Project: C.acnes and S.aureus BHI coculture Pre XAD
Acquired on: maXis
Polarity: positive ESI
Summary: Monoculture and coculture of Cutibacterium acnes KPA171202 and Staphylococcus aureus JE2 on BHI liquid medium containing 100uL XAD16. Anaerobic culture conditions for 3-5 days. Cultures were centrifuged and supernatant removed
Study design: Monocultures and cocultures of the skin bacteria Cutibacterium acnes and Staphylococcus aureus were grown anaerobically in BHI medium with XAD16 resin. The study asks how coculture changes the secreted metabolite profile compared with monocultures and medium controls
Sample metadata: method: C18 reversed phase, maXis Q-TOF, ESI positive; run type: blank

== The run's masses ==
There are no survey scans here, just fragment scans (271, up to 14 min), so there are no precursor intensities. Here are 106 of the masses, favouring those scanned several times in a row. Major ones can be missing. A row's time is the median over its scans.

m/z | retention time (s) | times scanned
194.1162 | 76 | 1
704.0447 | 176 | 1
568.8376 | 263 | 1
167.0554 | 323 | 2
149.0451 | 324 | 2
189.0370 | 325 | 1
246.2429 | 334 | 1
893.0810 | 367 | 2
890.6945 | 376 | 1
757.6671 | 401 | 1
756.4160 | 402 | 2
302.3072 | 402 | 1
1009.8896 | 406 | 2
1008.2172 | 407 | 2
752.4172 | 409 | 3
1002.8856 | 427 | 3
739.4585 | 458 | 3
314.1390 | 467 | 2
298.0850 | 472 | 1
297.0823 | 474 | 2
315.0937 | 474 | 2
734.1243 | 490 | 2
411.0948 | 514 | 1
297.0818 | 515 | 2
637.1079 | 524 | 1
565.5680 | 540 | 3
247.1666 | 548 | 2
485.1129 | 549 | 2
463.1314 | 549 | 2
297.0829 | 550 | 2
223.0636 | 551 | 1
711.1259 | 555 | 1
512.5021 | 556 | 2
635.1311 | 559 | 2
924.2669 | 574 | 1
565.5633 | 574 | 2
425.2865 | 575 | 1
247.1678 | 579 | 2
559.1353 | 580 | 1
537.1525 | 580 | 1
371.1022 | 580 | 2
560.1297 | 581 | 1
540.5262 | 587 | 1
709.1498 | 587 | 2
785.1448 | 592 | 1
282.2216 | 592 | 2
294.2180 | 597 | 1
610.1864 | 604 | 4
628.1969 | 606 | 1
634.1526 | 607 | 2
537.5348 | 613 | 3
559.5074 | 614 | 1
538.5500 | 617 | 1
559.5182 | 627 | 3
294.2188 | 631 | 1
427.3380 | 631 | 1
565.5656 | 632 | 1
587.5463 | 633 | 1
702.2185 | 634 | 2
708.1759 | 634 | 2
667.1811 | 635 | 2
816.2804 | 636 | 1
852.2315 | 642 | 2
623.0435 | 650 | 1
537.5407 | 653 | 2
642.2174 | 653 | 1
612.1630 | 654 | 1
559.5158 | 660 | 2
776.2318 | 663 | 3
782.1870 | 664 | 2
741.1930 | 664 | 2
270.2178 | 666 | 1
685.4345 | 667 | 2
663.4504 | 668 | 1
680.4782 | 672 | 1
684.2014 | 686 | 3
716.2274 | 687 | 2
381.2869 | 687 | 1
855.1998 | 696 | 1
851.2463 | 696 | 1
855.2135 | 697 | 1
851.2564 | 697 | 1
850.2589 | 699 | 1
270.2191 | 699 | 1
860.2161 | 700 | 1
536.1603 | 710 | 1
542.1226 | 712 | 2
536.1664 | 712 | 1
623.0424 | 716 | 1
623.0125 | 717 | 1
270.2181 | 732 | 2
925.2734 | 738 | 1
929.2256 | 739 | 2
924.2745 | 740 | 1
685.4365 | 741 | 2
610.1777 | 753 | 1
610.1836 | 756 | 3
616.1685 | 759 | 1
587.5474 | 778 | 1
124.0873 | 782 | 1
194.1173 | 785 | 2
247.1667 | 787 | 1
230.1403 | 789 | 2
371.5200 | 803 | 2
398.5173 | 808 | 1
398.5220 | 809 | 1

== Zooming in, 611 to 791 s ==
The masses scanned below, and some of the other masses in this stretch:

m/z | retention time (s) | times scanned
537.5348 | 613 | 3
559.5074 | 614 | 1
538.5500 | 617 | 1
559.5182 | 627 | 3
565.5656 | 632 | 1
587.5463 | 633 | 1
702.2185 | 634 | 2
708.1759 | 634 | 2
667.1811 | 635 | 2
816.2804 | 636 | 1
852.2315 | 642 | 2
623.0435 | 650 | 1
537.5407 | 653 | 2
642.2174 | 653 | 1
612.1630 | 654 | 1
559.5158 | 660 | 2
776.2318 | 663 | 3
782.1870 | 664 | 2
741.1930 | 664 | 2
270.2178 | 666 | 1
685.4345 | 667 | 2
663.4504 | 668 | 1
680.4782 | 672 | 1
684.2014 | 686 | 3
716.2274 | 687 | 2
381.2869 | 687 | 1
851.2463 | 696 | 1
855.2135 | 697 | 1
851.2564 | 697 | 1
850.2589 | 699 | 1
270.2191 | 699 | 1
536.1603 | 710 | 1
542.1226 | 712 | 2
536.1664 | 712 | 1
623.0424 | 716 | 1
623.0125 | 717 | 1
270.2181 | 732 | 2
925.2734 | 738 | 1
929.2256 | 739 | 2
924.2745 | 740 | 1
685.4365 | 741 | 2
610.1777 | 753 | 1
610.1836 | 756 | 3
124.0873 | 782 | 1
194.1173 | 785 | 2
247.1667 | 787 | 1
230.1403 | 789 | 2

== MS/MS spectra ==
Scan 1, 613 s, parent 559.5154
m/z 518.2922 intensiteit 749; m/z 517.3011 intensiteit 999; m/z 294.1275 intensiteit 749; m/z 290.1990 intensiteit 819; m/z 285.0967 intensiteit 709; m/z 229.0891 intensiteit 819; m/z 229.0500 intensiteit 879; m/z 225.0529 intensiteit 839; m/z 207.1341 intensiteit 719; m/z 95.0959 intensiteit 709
Tentative composition C34H68N2NaO2+. Another ion of the same compound would help confirm this.

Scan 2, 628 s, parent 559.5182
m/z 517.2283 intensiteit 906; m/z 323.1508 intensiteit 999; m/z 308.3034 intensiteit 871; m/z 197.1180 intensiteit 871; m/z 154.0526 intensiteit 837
Ion formula C34H68N2NaO2+; adduct and structure open. Another ion of the same compound would help confirm this.

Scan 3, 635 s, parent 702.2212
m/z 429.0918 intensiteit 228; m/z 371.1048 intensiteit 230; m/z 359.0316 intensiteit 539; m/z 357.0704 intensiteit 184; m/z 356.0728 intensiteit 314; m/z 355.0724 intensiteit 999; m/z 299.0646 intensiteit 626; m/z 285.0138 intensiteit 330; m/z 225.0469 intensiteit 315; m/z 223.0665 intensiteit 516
Likely siloxane background ion.

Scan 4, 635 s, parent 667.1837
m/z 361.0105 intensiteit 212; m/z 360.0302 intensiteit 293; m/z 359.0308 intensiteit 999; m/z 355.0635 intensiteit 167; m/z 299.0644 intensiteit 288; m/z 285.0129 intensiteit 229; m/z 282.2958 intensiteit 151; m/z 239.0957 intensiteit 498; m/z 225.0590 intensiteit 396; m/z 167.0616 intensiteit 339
Formula: undetermined. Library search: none.

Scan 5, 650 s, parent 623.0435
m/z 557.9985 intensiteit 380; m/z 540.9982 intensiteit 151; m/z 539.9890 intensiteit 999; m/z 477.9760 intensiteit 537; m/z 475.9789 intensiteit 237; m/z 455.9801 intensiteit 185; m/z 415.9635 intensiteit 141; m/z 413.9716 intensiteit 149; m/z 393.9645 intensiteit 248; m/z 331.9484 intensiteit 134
Likely inorganic or metal-containing ion.

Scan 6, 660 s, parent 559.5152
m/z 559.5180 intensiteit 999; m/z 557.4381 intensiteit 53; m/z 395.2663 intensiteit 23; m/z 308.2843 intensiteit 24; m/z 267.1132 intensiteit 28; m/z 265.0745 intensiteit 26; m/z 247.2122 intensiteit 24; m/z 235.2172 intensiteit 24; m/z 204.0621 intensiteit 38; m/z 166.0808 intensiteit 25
Ion formula C34H68N2NaO2+; adduct and structure open. Another ion of the same compound would help confirm this.

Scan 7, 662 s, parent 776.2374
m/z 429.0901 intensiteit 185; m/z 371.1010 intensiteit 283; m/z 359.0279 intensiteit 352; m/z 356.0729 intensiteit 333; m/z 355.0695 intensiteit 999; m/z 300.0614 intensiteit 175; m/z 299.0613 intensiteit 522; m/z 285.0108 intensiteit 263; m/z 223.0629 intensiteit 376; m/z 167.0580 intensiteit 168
Likely siloxane background ion.

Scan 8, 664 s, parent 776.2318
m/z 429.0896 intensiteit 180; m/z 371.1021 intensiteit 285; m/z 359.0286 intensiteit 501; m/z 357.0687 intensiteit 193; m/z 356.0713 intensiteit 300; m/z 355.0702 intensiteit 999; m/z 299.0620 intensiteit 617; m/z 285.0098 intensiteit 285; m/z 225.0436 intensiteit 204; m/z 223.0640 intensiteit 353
Likely siloxane background ion.

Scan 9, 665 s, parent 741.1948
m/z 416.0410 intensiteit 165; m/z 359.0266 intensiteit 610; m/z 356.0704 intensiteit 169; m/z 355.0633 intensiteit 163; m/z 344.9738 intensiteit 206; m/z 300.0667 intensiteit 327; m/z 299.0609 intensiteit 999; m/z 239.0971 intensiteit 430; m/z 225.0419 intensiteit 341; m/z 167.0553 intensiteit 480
Likely siloxane background ion.

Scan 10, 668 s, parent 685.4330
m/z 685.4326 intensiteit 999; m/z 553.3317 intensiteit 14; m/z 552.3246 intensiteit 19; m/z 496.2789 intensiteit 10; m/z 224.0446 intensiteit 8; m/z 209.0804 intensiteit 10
Ion formula C42H63NaO4P+; adduct and structure open. Another ion of the same compound would help confirm this.

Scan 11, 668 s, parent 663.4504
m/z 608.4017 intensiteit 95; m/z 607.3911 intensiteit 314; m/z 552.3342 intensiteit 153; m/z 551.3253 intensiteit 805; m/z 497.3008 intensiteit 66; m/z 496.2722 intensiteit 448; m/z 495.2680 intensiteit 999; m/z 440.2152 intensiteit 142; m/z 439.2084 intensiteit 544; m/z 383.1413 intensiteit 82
Putatively Tris(2,4-di-tert-butylphenyl)phosphate (C42H63O4P, [M+H]+): CC(C)(C)c1ccc(OP(=O)(Oc2ccc(C(C)(C)C)cc2C(C)(C)C)Oc2ccc(C(C)(C)C)cc2C(C)(C)C)c(C(C)(C)C)c1.
Peaks:
- 383.1413: C22H24O4P+
- 495.2680: C30H40O4P+
- 552.3342: C34H49O4P+•
- 607.3911: C38H56O4P+ (C4H8 lost)

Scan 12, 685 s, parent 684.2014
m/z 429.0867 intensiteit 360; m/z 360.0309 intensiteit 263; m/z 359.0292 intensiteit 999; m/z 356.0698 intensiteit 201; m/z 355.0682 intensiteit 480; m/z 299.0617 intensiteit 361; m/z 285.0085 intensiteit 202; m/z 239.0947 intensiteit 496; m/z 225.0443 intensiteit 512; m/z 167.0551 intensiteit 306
Likely siloxane background ion.

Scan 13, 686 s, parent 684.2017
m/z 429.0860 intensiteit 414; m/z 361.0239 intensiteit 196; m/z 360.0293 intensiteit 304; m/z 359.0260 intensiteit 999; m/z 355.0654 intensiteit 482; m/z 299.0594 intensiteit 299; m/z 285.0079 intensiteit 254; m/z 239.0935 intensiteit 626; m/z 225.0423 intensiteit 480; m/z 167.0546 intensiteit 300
Likely siloxane background ion.

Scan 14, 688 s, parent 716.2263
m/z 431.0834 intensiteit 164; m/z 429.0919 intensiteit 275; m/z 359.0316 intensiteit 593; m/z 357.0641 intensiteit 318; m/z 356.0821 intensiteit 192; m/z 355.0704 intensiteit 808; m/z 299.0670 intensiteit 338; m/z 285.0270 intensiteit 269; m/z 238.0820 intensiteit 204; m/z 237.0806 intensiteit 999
Likely siloxane background ion.

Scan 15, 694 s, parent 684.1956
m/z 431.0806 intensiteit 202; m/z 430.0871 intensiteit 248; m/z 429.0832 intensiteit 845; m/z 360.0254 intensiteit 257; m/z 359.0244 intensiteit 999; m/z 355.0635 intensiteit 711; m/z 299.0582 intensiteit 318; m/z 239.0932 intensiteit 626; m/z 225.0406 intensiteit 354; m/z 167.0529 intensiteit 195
Likely siloxane background ion.

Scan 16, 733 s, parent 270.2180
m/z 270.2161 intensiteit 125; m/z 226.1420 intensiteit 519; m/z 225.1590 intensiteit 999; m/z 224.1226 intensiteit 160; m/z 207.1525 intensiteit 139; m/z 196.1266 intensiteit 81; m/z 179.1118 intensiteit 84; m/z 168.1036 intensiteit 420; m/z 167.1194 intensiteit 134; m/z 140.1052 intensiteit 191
Tentative composition C14H28N3O2+. This spectrum alone may not be enough to confirm it.

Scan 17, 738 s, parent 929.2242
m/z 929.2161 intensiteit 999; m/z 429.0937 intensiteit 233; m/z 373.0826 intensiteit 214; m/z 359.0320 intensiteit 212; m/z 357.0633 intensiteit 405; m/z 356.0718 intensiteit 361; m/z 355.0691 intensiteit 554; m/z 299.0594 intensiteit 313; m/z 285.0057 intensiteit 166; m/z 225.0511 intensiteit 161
Likely siloxane background ion.

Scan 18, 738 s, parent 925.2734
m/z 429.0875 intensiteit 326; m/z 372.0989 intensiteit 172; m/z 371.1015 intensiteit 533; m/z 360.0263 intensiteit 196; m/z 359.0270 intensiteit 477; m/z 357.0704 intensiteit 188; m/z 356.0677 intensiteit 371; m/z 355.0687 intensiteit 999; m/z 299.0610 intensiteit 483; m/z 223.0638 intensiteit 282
Likely siloxane background ion.

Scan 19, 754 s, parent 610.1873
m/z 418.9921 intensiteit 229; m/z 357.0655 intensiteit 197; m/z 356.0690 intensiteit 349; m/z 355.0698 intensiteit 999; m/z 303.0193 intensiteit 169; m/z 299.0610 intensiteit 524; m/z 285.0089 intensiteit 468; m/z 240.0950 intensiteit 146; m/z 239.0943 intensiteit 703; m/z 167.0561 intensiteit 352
Likely siloxane background ion.

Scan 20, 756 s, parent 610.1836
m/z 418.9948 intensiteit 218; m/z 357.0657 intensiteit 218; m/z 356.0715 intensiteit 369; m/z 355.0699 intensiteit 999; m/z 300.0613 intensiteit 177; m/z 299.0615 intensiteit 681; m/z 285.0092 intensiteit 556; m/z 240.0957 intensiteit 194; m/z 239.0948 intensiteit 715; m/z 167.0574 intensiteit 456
Likely siloxane background ion. This scan alone may not settle the call.

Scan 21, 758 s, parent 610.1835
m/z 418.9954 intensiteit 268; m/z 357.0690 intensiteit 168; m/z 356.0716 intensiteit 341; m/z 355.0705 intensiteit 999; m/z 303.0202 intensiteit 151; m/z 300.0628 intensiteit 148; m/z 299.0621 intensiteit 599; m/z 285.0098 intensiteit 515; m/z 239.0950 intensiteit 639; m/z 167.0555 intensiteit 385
Likely siloxane background ion.

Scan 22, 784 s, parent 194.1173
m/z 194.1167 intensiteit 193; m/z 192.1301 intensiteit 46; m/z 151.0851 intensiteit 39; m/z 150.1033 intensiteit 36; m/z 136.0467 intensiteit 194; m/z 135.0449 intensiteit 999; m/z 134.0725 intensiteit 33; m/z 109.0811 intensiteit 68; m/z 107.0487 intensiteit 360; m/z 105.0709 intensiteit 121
Tentative composition C11H16NO2+. This scan alone may not settle the call.
Peaks:
- 105.0709: C8H9+ (C3H7NO2 lost)
- 107.0487: C7H7O+ (C4H9NO lost)
- 135.0449: C8H7O2+ (C3H9N lost)
- 194.1167: C11H16NO2+ precursor

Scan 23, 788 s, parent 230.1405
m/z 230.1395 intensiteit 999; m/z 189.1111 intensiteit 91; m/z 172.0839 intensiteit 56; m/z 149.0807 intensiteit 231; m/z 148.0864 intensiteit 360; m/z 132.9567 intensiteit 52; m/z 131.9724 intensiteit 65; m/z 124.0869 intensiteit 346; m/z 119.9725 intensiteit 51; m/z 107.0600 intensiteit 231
Tentative composition C12H16N5+. Another ion of the same compound would help confirm this.
Peaks:
- 107.0600: C6H7N2+
- 124.0869: C6H10N3+
- 148.0864: C8H10N3+ (C4H6N2 lost)
- 230.1395: C12H16N5+ precursor

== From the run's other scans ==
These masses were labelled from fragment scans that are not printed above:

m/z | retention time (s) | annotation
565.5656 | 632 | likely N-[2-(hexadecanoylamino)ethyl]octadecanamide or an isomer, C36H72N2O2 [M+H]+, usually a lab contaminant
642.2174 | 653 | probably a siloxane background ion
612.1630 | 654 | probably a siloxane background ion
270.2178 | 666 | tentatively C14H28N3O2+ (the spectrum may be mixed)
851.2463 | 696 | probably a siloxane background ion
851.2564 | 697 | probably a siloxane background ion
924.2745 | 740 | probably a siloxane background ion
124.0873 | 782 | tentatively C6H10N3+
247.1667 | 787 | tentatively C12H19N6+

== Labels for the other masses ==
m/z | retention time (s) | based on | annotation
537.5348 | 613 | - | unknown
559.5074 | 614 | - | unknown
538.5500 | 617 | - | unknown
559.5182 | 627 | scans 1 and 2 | tentatively C34H68N2NaO2+
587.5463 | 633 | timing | probably [M+Na]+ of the molecule that gives 565.5656 (likely N-[2-(hexadecanoylamino)ethyl]octadecanamide or an isomer), usually a lab contaminant
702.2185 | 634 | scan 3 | probably a siloxane background ion
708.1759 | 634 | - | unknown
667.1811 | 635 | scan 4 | unknown
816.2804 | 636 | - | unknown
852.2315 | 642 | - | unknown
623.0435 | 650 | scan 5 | probably an inorganic or metal-containing ion
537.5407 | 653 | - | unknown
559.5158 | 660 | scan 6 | probably C34H68N2NaO2+
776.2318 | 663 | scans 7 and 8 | probably a siloxane background ion
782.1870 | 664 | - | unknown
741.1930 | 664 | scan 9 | probably a siloxane background ion
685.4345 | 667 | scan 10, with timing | probably [M+Na]+ of the molecule that gives 663.4504 (putatively Tris(2,4-di-tert-butylphenyl)phosphate), usually a lab contaminant
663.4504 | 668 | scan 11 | putatively Tris(2,4-di-tert-butylphenyl)phosphate, C42H63O4P [M+H]+, usually a lab contaminant
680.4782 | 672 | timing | probably [M+NH4]+ of the molecule that gives 663.4504 (putatively Tris(2,4-di-tert-butylphenyl)phosphate), usually a lab contaminant
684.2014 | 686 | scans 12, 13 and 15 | probably a siloxane background ion
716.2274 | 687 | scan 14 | probably a siloxane background ion
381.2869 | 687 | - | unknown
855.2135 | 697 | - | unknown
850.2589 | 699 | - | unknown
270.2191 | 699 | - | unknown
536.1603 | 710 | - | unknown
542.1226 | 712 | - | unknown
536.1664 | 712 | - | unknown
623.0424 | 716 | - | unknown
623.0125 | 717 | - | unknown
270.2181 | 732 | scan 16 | tentatively C14H28N3O2+
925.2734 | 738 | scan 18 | probably a siloxane background ion
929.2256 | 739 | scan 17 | probably a siloxane background ion
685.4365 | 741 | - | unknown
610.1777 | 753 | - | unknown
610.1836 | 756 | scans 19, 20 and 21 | probably a siloxane background ion
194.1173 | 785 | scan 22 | tentatively C11H16NO2+
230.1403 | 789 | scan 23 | tentatively C12H16N5+

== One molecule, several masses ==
- At 632 s, 2 masses probably come from one molecule, likely N-[2-(hexadecanoylamino)ethyl]octadecanamide or an isomer (C36H72N2O2), usually a lab contaminant: 565.5656 [M+H]+ and 587.5463 [M+Na]+.
- At 668 s, 3 masses probably come from one molecule, putatively Tris(2,4-di-tert-butylphenyl)phosphate (C42H63O4P), usually a lab contaminant: 663.4504 [M+H]+, 685.4345 [M+Na]+ and 680.4782 [M+NH4]+.